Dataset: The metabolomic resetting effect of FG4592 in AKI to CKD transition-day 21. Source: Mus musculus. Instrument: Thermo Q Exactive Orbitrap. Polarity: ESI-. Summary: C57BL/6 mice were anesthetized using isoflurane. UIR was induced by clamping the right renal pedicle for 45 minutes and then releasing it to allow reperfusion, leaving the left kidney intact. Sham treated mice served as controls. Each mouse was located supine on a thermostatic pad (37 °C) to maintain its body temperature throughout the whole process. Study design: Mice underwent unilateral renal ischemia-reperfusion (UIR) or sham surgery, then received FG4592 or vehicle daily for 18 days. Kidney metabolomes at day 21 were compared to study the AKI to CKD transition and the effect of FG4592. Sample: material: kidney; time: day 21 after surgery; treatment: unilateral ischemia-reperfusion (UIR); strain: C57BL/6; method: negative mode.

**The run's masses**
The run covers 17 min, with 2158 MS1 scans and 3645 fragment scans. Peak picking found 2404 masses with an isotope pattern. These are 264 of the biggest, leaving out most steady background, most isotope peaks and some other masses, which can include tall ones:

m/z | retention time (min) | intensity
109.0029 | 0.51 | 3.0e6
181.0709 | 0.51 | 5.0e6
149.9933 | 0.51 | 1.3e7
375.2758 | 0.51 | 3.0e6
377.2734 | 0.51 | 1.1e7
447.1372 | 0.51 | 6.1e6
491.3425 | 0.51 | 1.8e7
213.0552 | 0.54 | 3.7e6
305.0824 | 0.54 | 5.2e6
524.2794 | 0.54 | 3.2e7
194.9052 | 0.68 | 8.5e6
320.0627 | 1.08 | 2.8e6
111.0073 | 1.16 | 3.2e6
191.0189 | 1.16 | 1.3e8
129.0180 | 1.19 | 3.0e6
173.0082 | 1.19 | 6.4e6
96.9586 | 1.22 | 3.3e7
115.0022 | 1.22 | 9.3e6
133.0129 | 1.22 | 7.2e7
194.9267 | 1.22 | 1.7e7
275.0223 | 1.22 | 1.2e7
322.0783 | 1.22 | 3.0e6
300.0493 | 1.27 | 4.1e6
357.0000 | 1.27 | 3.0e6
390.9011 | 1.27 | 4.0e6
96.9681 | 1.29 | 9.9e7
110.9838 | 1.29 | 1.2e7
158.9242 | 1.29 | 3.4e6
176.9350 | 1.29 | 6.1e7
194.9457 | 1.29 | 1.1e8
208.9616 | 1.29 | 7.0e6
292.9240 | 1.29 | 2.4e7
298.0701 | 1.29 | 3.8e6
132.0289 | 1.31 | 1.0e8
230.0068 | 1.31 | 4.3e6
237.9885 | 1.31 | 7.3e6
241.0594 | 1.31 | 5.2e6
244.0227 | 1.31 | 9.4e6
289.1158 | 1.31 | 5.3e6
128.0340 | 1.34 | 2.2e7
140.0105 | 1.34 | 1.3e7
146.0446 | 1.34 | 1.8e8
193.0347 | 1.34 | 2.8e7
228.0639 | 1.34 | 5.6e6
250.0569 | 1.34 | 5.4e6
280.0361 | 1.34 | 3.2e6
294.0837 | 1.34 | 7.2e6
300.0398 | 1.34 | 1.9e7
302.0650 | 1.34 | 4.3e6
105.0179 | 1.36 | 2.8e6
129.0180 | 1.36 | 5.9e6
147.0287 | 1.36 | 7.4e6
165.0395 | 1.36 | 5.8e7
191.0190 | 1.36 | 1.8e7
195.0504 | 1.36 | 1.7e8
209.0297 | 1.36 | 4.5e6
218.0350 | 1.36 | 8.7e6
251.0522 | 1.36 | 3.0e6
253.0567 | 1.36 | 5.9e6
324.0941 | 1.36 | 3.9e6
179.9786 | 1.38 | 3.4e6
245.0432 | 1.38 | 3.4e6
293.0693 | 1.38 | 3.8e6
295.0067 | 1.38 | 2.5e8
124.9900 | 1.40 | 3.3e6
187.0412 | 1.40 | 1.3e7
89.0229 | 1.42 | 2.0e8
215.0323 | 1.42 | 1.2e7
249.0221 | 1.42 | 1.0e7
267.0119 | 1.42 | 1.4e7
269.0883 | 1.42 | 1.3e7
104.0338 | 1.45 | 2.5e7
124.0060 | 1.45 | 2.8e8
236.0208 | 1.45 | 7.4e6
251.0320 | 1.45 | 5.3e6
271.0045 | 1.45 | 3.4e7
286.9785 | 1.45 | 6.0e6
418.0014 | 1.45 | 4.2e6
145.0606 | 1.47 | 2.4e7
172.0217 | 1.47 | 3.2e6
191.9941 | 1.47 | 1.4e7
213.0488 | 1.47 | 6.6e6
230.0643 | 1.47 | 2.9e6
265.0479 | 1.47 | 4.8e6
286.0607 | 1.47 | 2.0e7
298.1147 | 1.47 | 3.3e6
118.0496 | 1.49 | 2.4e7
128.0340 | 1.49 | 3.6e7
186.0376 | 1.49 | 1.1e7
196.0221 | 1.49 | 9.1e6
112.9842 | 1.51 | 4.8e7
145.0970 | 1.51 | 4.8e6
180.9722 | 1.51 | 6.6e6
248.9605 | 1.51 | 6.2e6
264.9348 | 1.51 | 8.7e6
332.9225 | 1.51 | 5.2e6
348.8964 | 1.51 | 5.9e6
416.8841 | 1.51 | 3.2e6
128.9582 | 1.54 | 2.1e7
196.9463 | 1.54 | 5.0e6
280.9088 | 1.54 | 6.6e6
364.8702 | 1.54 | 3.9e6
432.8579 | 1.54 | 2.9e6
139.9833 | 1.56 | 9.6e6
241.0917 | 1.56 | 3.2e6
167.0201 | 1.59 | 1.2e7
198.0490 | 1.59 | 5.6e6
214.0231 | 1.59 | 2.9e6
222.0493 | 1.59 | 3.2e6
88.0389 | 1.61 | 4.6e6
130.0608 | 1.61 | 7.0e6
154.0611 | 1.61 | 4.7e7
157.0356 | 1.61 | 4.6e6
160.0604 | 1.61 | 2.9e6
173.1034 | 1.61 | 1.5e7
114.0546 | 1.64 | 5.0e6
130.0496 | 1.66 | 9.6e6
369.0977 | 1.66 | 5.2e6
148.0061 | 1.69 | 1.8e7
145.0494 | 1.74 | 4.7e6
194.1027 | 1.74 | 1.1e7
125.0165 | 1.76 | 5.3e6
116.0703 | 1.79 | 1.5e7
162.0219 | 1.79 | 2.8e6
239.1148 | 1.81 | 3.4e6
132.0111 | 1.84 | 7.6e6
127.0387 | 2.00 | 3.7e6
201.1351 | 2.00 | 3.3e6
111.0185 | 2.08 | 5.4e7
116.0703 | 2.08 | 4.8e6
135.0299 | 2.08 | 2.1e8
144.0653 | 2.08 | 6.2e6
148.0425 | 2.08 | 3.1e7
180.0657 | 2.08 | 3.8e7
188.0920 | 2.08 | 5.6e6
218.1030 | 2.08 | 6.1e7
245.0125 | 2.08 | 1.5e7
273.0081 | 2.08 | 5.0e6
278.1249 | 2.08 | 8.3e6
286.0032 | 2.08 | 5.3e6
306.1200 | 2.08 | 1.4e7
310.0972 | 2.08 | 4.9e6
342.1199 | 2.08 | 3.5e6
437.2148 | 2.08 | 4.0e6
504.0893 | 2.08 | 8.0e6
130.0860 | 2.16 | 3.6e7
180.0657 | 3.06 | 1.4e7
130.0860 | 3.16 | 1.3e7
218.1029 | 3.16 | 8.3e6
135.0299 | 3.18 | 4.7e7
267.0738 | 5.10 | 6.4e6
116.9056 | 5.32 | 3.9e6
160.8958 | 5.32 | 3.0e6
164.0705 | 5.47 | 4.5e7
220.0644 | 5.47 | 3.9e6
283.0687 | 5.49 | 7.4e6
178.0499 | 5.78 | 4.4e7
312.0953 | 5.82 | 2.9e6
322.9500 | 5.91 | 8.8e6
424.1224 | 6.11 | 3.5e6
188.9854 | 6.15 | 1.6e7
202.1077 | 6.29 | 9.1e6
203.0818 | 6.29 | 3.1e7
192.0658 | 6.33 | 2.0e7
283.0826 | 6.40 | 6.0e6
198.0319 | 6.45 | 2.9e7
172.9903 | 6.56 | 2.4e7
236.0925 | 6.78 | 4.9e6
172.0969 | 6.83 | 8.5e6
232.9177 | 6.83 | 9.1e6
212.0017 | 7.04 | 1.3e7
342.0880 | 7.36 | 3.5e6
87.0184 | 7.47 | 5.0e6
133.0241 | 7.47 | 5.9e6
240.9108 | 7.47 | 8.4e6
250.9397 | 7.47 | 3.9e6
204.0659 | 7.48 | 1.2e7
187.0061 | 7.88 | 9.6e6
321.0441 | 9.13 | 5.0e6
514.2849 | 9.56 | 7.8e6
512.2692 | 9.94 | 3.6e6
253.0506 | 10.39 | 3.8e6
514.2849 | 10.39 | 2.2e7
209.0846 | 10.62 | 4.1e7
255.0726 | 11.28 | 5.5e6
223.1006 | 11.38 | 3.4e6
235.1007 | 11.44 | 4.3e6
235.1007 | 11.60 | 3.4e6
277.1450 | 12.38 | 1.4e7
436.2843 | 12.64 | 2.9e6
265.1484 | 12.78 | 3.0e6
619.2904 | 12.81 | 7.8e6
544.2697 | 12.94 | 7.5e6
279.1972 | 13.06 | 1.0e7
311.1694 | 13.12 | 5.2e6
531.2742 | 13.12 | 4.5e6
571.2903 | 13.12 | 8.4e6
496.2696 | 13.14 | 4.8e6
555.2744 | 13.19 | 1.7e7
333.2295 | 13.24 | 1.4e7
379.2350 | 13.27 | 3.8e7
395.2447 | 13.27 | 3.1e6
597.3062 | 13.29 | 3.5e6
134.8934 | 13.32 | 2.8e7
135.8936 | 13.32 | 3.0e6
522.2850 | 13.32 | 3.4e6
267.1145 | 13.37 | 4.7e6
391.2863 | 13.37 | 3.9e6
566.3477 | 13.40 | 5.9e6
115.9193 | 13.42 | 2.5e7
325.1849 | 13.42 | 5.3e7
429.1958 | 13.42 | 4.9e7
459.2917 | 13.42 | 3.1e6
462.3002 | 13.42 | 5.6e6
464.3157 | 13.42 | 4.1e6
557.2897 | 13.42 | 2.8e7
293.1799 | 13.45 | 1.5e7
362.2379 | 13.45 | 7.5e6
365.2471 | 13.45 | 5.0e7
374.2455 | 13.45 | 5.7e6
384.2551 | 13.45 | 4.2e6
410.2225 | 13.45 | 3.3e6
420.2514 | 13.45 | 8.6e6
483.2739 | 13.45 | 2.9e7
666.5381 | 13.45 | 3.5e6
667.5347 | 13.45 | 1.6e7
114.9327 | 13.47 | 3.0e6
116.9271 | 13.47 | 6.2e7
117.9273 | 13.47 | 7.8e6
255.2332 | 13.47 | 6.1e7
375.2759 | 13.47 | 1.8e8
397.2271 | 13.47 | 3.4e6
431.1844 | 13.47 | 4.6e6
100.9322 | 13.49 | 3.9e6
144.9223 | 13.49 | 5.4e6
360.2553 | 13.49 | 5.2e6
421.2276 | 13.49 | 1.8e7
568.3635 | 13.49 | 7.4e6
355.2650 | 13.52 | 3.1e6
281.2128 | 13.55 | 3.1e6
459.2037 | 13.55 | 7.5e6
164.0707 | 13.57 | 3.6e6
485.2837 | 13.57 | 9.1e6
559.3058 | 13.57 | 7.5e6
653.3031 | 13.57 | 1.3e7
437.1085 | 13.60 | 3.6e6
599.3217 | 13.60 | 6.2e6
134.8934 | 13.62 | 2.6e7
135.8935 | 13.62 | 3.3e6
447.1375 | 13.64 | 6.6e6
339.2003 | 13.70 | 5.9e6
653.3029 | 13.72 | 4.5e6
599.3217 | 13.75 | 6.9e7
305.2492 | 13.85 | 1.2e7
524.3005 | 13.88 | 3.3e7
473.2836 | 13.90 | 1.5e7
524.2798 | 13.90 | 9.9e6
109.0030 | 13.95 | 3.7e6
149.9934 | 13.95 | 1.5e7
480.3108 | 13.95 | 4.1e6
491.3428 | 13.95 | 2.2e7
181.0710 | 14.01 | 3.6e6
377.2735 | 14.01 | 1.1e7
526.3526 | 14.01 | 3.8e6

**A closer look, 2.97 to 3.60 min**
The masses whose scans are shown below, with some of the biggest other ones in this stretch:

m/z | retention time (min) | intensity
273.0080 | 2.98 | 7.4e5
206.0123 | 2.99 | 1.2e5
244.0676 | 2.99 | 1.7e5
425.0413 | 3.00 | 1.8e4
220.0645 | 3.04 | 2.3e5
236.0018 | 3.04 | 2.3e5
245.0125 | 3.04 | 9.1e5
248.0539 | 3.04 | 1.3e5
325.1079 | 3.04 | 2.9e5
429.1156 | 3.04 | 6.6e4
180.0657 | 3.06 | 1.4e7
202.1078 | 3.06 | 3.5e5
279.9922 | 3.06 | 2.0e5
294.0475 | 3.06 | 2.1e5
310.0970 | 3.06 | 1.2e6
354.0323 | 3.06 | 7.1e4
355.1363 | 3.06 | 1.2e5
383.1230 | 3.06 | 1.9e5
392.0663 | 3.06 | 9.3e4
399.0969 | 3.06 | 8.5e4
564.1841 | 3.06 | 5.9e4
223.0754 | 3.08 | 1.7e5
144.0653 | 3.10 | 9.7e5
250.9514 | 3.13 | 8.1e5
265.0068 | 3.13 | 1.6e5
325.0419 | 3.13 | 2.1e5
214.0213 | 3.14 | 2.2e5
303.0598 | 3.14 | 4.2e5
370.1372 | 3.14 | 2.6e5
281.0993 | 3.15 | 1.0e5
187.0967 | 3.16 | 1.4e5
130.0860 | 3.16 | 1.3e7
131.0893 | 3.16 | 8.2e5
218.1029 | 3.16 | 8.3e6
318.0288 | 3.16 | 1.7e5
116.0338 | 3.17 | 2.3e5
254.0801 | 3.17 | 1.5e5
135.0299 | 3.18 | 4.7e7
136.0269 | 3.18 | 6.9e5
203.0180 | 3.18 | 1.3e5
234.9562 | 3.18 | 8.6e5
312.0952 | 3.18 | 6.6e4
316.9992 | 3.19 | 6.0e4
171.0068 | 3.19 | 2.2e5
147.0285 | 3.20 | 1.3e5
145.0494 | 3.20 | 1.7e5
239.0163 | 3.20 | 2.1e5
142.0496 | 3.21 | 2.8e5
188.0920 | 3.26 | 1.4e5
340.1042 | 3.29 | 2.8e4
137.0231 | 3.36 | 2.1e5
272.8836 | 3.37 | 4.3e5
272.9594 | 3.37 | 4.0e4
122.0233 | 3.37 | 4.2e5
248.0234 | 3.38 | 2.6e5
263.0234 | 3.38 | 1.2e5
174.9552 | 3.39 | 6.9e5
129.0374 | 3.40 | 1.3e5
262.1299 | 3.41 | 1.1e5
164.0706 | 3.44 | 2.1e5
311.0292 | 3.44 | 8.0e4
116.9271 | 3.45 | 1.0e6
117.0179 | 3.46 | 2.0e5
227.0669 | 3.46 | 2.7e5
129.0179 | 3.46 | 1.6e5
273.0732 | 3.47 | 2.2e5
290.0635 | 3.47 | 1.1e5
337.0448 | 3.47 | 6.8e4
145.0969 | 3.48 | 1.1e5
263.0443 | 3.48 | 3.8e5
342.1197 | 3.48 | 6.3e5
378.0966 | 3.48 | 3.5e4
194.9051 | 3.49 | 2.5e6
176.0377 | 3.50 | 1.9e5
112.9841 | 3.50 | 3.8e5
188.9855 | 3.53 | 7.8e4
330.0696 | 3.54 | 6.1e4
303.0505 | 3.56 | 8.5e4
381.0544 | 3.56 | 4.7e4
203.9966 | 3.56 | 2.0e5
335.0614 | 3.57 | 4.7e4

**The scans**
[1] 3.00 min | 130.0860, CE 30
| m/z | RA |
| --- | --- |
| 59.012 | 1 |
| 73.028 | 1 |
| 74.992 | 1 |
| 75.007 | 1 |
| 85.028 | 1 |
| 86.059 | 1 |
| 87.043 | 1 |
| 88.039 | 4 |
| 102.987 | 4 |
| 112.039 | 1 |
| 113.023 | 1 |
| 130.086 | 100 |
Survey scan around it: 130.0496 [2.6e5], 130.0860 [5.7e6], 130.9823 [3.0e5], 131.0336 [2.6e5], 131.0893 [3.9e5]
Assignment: Likely formula C6H13NO2 ([M-H]-, ion C6H12NO2-). (p = 0.86).
Peaks: 130.086: C6H12NO2- precursor; 88.039: C3H6NO2- loss of C3H6; 87.043: C4H7O2- loss of C2H5N; 86.059: C4H8NO- loss of C2H4O; 85.028: C4H5O2- loss of C2H7N; 73.028: C3H5O2- loss of C3H7N; 59.012: C2H3O2- loss of C4H9N

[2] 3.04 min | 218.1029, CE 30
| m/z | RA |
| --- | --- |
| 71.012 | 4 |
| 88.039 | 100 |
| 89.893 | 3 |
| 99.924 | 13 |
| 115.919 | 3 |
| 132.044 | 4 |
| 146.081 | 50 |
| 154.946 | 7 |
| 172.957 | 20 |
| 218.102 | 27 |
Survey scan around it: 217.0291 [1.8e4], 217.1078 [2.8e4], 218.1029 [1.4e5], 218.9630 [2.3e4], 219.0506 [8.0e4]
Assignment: Composition C9H16NO5-; not identified further. (p = 1.00). Likely class: Organooxygen compounds.
Peaks: 218.102: C9H16NO5- precursor; 146.081: C6H12NO3- loss of C3H4O2; 88.039: C3H6NO2-

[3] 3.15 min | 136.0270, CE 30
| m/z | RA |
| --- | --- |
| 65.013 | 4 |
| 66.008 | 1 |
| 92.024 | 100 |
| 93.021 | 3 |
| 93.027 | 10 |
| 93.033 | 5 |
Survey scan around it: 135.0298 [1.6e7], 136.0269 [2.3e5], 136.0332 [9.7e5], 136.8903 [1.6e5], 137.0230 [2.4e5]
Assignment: Best ion formula, uncertain: C4H2N5O-. This scan alone may not settle the call. The spectrum may be mixed.

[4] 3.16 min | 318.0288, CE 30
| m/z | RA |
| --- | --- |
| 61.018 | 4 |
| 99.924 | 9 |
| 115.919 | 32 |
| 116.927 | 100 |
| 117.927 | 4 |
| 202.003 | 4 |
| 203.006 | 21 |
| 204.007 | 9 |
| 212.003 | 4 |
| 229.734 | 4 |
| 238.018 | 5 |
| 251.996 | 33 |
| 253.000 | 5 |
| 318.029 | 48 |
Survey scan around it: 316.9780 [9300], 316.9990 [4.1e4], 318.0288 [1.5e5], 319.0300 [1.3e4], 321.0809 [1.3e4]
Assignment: Reads as inorganic or metal-containing ion. (p = 0.80)

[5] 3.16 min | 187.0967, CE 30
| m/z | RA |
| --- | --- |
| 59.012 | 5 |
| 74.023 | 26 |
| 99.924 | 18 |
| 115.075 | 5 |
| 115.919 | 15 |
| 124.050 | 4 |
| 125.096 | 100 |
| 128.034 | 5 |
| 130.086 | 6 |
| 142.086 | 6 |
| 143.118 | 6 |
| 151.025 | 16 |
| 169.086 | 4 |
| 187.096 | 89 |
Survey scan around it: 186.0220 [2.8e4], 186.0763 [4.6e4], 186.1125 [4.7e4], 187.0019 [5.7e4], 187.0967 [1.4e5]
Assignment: [M-H]- of C9H16O4; a weak lead is Azelaic acid, O=C(O)CCCCCCCC(=O)O or something close to it. (p = 0.52). Likely class: Fatty Acyls.
Possible structures for C9H16O4 [M-H]- (probability): Azelaic acid, O=C(O)CCCCCCCC(=O)O: 0.30; 3,4-dimethylheptanedioic acid, CC(CCC(=O)O)C(C)CC(=O)O: 0.10; 3,5-dimethylheptanedioic acid, CC(CC(=O)O)CC(C)CC(=O)O: 0.03; something else: 0.57
Peaks: 187.096: C9H15O4- precursor; 169.086: C9H13O3- loss of H2O; 125.096: C8H13O- loss of CH2O3; 115.075: C6H11O2- loss of C3H4O2; 59.012: C2H3O2-

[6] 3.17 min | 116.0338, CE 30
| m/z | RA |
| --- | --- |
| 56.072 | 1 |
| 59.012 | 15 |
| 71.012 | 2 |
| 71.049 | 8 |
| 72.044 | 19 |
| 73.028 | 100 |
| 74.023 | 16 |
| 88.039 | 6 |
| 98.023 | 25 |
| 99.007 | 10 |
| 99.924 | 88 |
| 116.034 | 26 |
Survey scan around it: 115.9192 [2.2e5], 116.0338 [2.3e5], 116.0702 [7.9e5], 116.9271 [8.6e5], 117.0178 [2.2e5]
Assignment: Composition C4H6NO3-; not identified further. This scan alone may not settle the call. (p = 0.98) The spectrum may be mixed.
Peaks: 116.034: C4H6NO3- precursor; 99.007: C4H3O3- loss of NH3; 98.023: C4H4NO2- loss of H2O; 88.039: C3H6NO2- loss of CO; 74.023: C2H4NO2- loss of C2H2O; 73.028: C3H5O2- loss of HNCO; 72.044: C3H6NO- loss of CO2; 59.012: C2H3O2- loss of C2H3NO

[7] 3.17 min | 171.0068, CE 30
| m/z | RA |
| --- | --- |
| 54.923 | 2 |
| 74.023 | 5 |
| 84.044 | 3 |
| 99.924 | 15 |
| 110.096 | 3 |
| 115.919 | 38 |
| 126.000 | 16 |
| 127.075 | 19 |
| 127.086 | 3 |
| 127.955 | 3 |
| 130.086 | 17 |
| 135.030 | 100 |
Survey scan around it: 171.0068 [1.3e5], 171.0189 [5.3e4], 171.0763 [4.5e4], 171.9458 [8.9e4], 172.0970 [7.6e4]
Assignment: Best ion formula, uncertain: C5H4ClN4O-. Another ion of the same compound would help confirm this.

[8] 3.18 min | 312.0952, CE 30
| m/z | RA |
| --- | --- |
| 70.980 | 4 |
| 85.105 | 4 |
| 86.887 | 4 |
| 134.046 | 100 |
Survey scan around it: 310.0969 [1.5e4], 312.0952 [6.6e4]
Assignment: [M+HCOO]- of C10H13N5O4; a weak lead is Adenosine, Nc1ncnc2c1ncn2C1OC(CO)C(O)C1O or something close to it. (p = 0.52).
Possible structures for C10H13N5O4 [M+HCOO]- (probability): Adenosine, Nc1ncnc2c1ncn2C1OC(CO)C(O)C1O: 0.47; something else: 0.53

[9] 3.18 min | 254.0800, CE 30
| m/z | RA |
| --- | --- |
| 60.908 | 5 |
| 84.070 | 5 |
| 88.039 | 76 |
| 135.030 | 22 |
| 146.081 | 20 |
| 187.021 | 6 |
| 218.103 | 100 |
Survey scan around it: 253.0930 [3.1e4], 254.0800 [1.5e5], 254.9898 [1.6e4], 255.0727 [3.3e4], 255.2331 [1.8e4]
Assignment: Elutes with scan 2, and the two masses fit one molecule, C9H17NO5, as [M-H]- there and [M+Cl]- here. [M+Cl]- of C9H17NO5; best candidate, uncertain: pantothenic acid, CC(C)(CO)C(O)C(=O)NCCC(=O)O. (p = 0.63). Likely class: Organooxygen compounds.
Possible structures for C9H17NO5 [M+Cl]- (probability): pantothenic acid, CC(C)(CO)C(O)C(=O)NCCC(=O)O: 0.63; something else: 0.37
Peaks: 218.103: C9H16NO5- loss of HCl; 146.081: C6H12NO3-; 135.030: C4H7O5-; 88.039: C3H6NO2-

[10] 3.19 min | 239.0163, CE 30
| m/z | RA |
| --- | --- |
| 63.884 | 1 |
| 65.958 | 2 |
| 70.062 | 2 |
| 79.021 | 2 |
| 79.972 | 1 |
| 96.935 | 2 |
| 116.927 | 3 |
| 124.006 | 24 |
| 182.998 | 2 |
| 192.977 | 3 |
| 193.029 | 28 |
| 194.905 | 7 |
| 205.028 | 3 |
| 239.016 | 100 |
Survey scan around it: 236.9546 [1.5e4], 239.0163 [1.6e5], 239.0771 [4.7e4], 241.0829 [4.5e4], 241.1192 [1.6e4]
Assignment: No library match. Ranked ion formulas (unconfirmed): C9H8ClN4S-, score 0.10; C6H11N2O4S2-, score 0.09. Losses from the precursor: H2S to 205.028.

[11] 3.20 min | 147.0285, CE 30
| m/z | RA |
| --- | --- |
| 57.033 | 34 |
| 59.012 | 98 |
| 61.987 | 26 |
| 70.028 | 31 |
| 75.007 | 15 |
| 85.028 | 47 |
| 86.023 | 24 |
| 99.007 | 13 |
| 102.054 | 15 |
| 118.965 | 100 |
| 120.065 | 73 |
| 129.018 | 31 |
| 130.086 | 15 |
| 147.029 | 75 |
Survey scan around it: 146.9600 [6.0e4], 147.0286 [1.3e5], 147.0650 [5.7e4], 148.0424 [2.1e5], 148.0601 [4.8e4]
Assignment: Best ion formula, uncertain: C5H7O5-.

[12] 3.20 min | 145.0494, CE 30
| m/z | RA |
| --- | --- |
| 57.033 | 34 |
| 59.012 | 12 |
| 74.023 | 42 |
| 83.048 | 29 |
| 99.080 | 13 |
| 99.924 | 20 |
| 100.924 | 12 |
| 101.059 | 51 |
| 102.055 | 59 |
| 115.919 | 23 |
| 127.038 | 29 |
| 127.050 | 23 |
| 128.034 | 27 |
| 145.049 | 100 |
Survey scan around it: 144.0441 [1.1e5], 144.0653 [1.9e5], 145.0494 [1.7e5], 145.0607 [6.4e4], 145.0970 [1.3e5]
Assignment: Composition C6H9O4-; not identified further. The spectrum may be mixed.

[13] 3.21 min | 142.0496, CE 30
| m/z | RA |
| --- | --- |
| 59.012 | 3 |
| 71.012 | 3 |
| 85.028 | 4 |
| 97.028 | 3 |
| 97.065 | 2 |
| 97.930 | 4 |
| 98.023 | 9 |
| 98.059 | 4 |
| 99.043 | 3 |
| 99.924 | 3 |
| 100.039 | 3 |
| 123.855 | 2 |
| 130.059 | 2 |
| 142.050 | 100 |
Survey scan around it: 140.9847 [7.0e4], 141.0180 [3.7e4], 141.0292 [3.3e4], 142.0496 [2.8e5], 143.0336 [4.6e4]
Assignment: Best ion formula, uncertain: C6H8NO3-. This scan alone may not settle the call. (p = 0.88).
Peaks: 142.050: C6H8NO3- precursor; 100.039: C4H6NO2- loss of C2H2O; 99.043: C5H7O2- loss of HNCO; 98.059: C5H8NO- loss of CO2; 98.023: C4H4NO2- loss of C2H4O; 97.028: C5H5O2- loss of CH3NO; 85.028: C4H5O2- loss of C2H3NO; 71.012: C3H3O2- loss of C3H5NO; 59.012: C2H3O2- loss of C4H5NO

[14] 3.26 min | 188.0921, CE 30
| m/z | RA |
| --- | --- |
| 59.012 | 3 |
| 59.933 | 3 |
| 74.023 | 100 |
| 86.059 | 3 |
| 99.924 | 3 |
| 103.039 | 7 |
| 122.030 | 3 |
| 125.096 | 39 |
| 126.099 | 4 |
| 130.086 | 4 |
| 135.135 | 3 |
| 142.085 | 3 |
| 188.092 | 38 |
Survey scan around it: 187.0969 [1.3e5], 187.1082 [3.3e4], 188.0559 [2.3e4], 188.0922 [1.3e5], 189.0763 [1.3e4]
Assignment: Best ion formula, uncertain: C8H14NO4-. (p = 0.65). Likely class: Carboxylic acids and derivatives.
Peaks: 188.092: C8H14NO4- precursor; 130.086: C6H12NO2- loss of C2H2O2; 103.039: C4H7O3- loss of C4H7NO; 74.023: C2H4NO2-

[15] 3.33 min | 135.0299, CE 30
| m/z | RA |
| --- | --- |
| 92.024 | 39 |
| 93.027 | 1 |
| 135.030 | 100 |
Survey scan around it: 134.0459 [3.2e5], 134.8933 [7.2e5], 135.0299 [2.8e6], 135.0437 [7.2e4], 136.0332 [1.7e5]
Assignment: Elutes with scan 7, and the two masses fit one molecule, C5H4N4O, as [M+Cl]- there and [M-H]- here. The ion is then C5H3N4O-.
Peaks: 135.030: C5H3N4O- precursor; 92.024: C4H2N3- loss of HNCO

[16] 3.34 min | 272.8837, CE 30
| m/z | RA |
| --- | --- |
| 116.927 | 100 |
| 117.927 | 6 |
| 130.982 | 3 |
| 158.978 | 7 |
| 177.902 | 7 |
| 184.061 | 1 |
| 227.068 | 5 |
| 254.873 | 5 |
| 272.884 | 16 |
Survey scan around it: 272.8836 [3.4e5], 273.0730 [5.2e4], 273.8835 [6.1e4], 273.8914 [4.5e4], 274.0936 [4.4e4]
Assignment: Reads as inorganic or metal-containing ion. (p = 0.80)

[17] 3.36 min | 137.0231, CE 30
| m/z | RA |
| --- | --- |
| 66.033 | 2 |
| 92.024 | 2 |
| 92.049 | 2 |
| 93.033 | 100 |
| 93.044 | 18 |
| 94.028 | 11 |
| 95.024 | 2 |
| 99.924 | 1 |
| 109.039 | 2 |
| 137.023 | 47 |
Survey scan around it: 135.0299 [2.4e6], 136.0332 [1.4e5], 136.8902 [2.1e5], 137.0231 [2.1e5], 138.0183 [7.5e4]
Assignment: Likely formula C7H6O3 ([M-H]-, ion C7H5O3-). (p = 0.97).
Possible structures for C7H6O3 [M-H]- (probability): 4-Hydroxybenzoic acid, O=C(O)c1ccc(O)cc1: 0.24; Salicylic acid, O=C(O)c1ccccc1O: 0.15; 3-oxocyclohexa-1,4-diene-1-carboxylic acid, O=C1C=CCC(C(=O)O)=C1: 0.03; something else: 0.58
Peaks: 137.023: C7H5O3- precursor; 93.033: C6H5O- loss of CO2

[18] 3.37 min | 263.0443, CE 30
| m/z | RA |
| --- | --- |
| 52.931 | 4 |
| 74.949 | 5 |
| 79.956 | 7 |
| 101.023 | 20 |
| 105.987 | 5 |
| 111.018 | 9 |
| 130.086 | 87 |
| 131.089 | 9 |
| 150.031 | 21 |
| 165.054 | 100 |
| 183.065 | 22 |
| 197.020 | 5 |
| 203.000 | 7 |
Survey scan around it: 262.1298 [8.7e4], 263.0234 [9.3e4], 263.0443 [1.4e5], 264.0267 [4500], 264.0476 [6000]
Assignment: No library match. Ranked ion formulas (unconfirmed): C7H11N4O5S-, score 0.18.

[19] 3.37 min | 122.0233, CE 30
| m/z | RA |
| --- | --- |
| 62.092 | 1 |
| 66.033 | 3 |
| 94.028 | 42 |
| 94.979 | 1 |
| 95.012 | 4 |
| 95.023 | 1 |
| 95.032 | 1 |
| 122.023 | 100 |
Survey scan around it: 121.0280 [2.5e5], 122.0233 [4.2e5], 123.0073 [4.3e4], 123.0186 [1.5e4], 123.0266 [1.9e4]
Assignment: Likely formula C6H5NO2 ([M-H]-, ion C6H4NO2-). (p = 0.89).
Peaks: 122.023: C6H4NO2- precursor; 95.012: C5H3O2- loss of HCN; 94.028: C5H4NO- loss of CO; 66.033: C4H4N- loss of C2O2

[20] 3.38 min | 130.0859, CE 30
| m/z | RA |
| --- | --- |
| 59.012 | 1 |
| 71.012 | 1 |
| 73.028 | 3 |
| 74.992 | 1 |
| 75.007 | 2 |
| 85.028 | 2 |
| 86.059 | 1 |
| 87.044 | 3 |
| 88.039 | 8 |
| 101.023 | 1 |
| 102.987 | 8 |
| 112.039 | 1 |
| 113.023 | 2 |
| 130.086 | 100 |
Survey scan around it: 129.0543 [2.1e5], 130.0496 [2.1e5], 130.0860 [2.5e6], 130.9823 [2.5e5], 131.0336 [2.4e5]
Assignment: Likely formula C6H13NO2 ([M-H]-, ion C6H12NO2-). (p = 0.86).
Peaks: 130.086: C6H12NO2- precursor; 88.039: C3H6NO2- loss of C3H6; 87.044: C4H7O2- loss of C2H5N; 86.059: C4H8NO- loss of C2H4O; 85.028: C4H5O2- loss of C2H7N; 73.028: C3H5O2- loss of C3H7N; 71.012: C3H3O2- loss of C3H9N; 59.012: C2H3O2- loss of C4H9N

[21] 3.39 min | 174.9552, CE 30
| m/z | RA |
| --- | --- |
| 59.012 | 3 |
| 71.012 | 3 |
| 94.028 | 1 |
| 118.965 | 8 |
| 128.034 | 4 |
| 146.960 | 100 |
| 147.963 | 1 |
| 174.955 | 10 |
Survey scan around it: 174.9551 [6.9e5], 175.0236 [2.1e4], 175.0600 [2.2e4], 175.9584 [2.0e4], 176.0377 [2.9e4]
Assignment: Reads as inorganic or metal-containing ion. (p = 0.80)

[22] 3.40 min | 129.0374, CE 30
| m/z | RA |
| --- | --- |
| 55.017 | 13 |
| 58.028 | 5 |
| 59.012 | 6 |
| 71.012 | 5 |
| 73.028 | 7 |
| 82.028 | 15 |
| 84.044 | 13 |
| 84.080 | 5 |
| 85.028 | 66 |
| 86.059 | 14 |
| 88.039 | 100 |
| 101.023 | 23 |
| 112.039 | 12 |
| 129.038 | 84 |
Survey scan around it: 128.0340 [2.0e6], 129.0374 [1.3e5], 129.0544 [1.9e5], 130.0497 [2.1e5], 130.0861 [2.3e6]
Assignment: Best ion formula, uncertain: C5H6NO3-. The selected precursor is its M+1 isotope peak. (p = 0.58) The spectrum may be mixed.

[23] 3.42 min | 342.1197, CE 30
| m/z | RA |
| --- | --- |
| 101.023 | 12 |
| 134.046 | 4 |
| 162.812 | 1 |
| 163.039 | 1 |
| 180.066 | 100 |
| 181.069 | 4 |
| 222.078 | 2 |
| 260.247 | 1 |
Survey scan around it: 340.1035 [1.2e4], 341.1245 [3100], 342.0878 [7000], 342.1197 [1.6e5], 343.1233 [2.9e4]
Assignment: Likely formula C15H21NO8 ([M-H]-, ion C15H20NO8-). (p = 0.89).
Possible structures for C15H21NO8 [M-H]- (probability): beta-Glucopyranosyl-O-tyrosine, NC(Cc1ccc(OC2OC(CO)C(O)C(O)C2O)cc1)C(=O)O: 0.06; NC(Cc1ccc(O)cc1)C(=O)OCC1(O)OC(CO)C(O)C1O: 0.05; something else: 0.89
Peaks: 180.066: C9H10NO3-; 134.046: C4H8NO4-; 101.023: C4H5O3-

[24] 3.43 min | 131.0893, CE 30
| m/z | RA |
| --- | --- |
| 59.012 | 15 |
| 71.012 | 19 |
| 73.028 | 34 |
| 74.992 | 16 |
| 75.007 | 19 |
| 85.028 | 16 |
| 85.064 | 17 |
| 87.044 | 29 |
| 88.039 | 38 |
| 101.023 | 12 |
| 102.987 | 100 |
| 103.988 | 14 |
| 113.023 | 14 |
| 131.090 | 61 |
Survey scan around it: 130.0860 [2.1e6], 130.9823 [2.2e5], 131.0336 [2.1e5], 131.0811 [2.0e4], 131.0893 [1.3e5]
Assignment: Likely formula C6H13NO2 ([M-H]-, ion C6H12NO2-). The selected precursor is its M+1 isotope peak. (p = 0.76) The spectrum may be mixed.

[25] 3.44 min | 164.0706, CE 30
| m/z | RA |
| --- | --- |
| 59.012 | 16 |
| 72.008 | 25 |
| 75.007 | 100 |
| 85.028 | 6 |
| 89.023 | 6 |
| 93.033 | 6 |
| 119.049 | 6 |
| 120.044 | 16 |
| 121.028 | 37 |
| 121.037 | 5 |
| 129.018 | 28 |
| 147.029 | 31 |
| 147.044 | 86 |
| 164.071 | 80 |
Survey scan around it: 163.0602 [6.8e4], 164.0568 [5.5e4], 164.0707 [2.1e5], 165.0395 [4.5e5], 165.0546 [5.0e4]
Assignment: Composition C9H10NO2-; not identified further. (p = 1.00). Likely class: Carboxylic acids and derivatives.
Peaks: 164.071: C9H10NO2- precursor; 147.044: C9H7O2- loss of NH3; 121.028: C7H5O2- loss of C2H5N; 120.044: C7H6NO- loss of C2H4O; 119.049: C8H7O- loss of CH3NO; 93.033: C6H5O- loss of C3H5NO; 85.028: C4H5O2- loss of C5H5N; 72.008: C2H2NO2- loss of C7H8; 59.012: C2H3O2-

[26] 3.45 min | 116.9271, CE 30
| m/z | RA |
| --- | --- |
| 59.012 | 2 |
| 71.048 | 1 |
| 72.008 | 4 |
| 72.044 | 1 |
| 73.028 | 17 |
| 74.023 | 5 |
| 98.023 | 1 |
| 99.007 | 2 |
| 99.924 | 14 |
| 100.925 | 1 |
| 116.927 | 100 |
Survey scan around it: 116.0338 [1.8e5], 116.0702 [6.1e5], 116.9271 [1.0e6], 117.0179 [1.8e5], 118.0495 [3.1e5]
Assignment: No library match. Formula: undetermined.

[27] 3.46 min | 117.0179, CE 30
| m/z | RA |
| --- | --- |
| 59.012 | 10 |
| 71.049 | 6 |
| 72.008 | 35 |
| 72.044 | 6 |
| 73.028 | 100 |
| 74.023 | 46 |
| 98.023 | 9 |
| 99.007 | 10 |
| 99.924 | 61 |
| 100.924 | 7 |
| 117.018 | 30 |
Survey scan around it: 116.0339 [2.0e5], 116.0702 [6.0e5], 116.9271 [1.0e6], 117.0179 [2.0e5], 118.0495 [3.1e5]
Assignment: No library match. Formula: undetermined. Losses from the precursor: CO2 to 73.028. Small ions: 73.028 C3H5O2-, 72.008 C2H2NO2-, 59.012 C2H3O2-. The spectrum may be mixed.

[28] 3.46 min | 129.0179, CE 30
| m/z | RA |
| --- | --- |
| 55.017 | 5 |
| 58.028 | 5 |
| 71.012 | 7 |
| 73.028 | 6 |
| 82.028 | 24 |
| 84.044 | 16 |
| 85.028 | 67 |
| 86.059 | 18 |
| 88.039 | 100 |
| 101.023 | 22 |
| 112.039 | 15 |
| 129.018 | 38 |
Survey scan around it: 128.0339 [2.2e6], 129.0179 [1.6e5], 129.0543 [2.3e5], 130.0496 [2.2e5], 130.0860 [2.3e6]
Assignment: Composition C5H5O4-; not identified further. This scan alone may not settle the call. The spectrum may be mixed.

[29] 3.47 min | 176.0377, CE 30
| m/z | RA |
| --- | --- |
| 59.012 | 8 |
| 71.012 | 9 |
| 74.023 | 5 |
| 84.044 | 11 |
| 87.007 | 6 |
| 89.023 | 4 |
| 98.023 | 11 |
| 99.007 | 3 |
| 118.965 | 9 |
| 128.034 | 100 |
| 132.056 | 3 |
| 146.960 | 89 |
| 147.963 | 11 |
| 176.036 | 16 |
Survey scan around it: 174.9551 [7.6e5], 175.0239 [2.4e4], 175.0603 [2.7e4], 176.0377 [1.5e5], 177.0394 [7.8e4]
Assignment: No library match. Formula: undetermined. Losses from the precursor: CH4S to 128.034. Small ions: 87.007 C3H3O3-, 74.023 C2H4NO2-, 71.012 C3H3O2-, 59.012 C2H3O2-.

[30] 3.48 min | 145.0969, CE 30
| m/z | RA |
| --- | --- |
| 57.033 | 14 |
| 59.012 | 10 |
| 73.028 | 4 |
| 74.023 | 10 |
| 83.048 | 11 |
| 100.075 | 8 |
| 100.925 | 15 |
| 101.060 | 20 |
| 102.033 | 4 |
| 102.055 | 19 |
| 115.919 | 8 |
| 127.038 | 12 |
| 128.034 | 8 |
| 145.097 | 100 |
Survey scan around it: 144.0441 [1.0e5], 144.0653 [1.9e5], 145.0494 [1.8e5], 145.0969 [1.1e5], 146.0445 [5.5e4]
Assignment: Likely formula C6H14N2O2 ([M-H]-, ion C6H13N2O2-). (p = 0.82) The spectrum may be mixed.
Peaks: 145.097: C6H13N2O2- precursor; 102.055: C4H8NO2- loss of C2H5N; 101.060: C5H9O2- loss of CH4N2; 100.075: C5H10NO- loss of CH3NO; 83.048: C5H7O- loss of CH6N2O; 74.023: C2H4NO2- loss of C4H9N; 73.028: C3H5O2- loss of C3H8N2; 59.012: C2H3O2- loss of C4H10N2; 57.033: C3H5O- loss of C3H8N2O

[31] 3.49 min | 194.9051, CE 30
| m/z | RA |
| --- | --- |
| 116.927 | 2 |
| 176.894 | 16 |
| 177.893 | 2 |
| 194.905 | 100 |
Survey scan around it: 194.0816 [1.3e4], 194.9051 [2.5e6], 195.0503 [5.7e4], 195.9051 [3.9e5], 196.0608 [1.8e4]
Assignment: Reads as inorganic or metal-containing ion. (p = 0.80)

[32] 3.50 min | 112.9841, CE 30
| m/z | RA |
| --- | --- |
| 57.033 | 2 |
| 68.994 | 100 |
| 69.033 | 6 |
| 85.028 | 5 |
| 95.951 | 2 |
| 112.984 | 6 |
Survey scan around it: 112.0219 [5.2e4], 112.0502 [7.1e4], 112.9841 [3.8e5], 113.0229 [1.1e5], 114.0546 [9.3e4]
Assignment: [M-H]- of C2HF3O2, probably Trifluoroacetic acid, O=C(O)C(F)(F)F. (p = 0.77). Likely class: Carboxylic acids and derivatives. This scan alone may not settle the call.
Possible structures for C2HF3O2 [M-H]- (probability): Trifluoroacetic acid, O=C(O)C(F)(F)F: 0.77; something else: 0.23
Peaks: 112.984: C2F3O2- precursor; 68.994: CF3- loss of CO2

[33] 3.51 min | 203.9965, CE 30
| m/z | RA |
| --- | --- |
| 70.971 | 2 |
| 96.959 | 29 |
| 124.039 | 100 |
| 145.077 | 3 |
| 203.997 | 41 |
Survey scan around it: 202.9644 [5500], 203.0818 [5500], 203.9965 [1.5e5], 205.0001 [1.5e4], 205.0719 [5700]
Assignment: Likely formula C6H7NO5S ([M-H]-, ion C6H6NO5S-). (p = 0.72).
Possible structures for C6H7NO5S [M-H]- (probability): (N-hydroxyanilino) hydrogen sulfate, O=S(=O)(O)ON(O)c1ccccc1: 0.07; O=S(=O)(O)OCc1ncccc1O (in silico): 0.07; [2-(hydroxyamino)phenyl] hydrogen sulfate, O=S(=O)(O)Oc1ccccc1NO: 0.06; something else: 0.80
Peaks: 203.997: C6H6NO5S- precursor; 124.039: C6H6NO2- loss of SO3; 96.959: HO4S-

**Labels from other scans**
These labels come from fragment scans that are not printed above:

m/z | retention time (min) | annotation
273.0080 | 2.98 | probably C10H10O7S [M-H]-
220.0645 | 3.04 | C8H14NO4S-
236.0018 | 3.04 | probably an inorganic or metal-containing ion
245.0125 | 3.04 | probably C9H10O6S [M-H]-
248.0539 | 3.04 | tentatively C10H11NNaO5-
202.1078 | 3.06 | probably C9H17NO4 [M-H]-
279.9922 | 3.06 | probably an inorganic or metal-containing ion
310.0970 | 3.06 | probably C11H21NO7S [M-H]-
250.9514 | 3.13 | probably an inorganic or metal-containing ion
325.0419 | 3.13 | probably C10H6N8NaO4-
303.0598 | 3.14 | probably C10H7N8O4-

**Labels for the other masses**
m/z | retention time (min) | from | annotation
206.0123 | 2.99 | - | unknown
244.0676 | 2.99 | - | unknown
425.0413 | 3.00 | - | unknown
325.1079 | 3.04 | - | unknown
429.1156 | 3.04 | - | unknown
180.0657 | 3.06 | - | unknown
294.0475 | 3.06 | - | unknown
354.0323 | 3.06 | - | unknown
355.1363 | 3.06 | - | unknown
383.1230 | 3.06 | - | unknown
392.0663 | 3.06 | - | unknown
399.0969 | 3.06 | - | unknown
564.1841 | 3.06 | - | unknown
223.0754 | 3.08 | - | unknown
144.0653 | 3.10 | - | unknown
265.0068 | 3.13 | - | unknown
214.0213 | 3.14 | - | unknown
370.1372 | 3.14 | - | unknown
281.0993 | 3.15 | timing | probably [M+NO3]- of the molecule that gives 254.0801 (tentatively pantothenic acid)
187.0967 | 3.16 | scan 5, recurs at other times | tentatively Azelaic acid or an isomer, C9H16O4 [M-H]- (perhaps background, or a peak's tail)
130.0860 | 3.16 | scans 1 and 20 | probably C6H13NO2 [M-H]-
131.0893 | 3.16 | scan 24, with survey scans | probably an isotope peak of 130.0860
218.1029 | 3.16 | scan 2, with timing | probably [M-H]- of the molecule that gives 254.0801 (tentatively pantothenic acid)
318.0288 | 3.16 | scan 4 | probably an inorganic or metal-containing ion
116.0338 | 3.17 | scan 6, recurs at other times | probably C4H6NO3- (the spectrum may be mixed) (perhaps background, or a peak's tail)
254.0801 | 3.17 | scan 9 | tentatively pantothenic acid, C9H17NO5 [M+Cl]-
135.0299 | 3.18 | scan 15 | probably C5H3N4O-, which with 171.0068 and 203.0180 fits [M-H]- of C5H4N4O
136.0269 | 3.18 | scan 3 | tentatively C4H2N5O- (the spectrum may be mixed)
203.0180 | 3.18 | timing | probably [M-H+HCOONa]- of the molecule that gives 135.0299 (C5H4N4O)
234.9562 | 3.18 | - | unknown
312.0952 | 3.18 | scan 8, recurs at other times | tentatively Adenosine or an isomer, C10H13N5O4 [M+HCOO]- (perhaps background, or a peak's tail)
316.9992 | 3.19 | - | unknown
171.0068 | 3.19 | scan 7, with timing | probably [M+Cl]- of the molecule that gives 135.0299 (C5H4N4O)
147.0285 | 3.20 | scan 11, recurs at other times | tentatively C5H7O5- (perhaps background, or a peak's tail)
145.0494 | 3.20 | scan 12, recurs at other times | probably C6H9O4- (the spectrum may be mixed) (perhaps background, or a peak's tail)
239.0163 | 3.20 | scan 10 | unknown
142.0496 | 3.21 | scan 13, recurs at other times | tentatively C6H8NO3- (perhaps background, or a peak's tail)
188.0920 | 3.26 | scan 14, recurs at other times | tentatively C8H14NO4- (perhaps background, or a peak's tail)
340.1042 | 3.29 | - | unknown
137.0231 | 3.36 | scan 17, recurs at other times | probably C7H6O3 [M-H]- (perhaps background, or a peak's tail)
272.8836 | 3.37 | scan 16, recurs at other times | probably an inorganic or metal-containing ion (perhaps background, or a peak's tail)
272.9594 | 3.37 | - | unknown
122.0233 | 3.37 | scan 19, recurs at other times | probably C6H5NO2 [M-H]- (perhaps background, or a peak's tail)
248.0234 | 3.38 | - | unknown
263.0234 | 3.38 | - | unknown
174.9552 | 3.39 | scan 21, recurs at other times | probably an inorganic or metal-containing ion (perhaps background, or a peak's tail)
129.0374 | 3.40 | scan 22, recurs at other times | perhaps an isotope peak of C5H6NO3- (perhaps background, or a peak's tail)
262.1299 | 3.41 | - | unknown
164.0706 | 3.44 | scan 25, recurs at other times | C9H10NO2- (perhaps background, or a peak's tail)
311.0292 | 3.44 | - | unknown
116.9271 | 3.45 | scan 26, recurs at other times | unknown (perhaps background, or a peak's tail)
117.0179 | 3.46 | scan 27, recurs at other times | unknown (perhaps background, or a peak's tail)
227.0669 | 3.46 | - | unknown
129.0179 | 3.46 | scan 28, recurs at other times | probably C5H5O4- (the spectrum may be mixed) (perhaps background, or a peak's tail)
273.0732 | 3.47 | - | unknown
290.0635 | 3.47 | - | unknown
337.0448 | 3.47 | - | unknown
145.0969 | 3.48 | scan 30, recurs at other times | probably C6H14N2O2 [M-H]- (the spectrum may be mixed) (perhaps background, or a peak's tail)
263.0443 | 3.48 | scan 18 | unknown
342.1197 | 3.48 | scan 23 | probably C15H21NO8 [M-H]-
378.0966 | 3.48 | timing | probably [M+Cl]- of the molecule that gives 342.1197 (C15H21NO8)
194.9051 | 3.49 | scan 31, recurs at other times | probably an inorganic or metal-containing ion (perhaps background, or a peak's tail)
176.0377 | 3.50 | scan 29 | unknown
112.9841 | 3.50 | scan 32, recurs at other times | likely Trifluoroacetic acid, C2HF3O2 [M-H]-, usually a lab contaminant (perhaps background, or a peak's tail)
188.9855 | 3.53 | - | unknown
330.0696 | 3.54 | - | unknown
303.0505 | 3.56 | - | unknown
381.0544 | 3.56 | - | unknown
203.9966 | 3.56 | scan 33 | probably C6H7NO5S [M-H]-
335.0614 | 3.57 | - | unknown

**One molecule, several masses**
- At 3.17 min, 3 masses probably come from one molecule, tentatively pantothenic acid (C9H17NO5): 254.0801 [M+Cl]-, 218.1029 [M-H]- and 281.0993 [M+NO3]-.
- At 3.18 min, 3 masses probably come from one molecule, C5H4N4O: 135.0299 [M-H]-, 171.0068 [M+Cl]- and 203.0180 [M-H+HCOONa]-.
- At 3.48 min, 2 masses probably come from one molecule, C15H21NO8: 342.1197 [M-H]- and 378.0966 [M+Cl]-.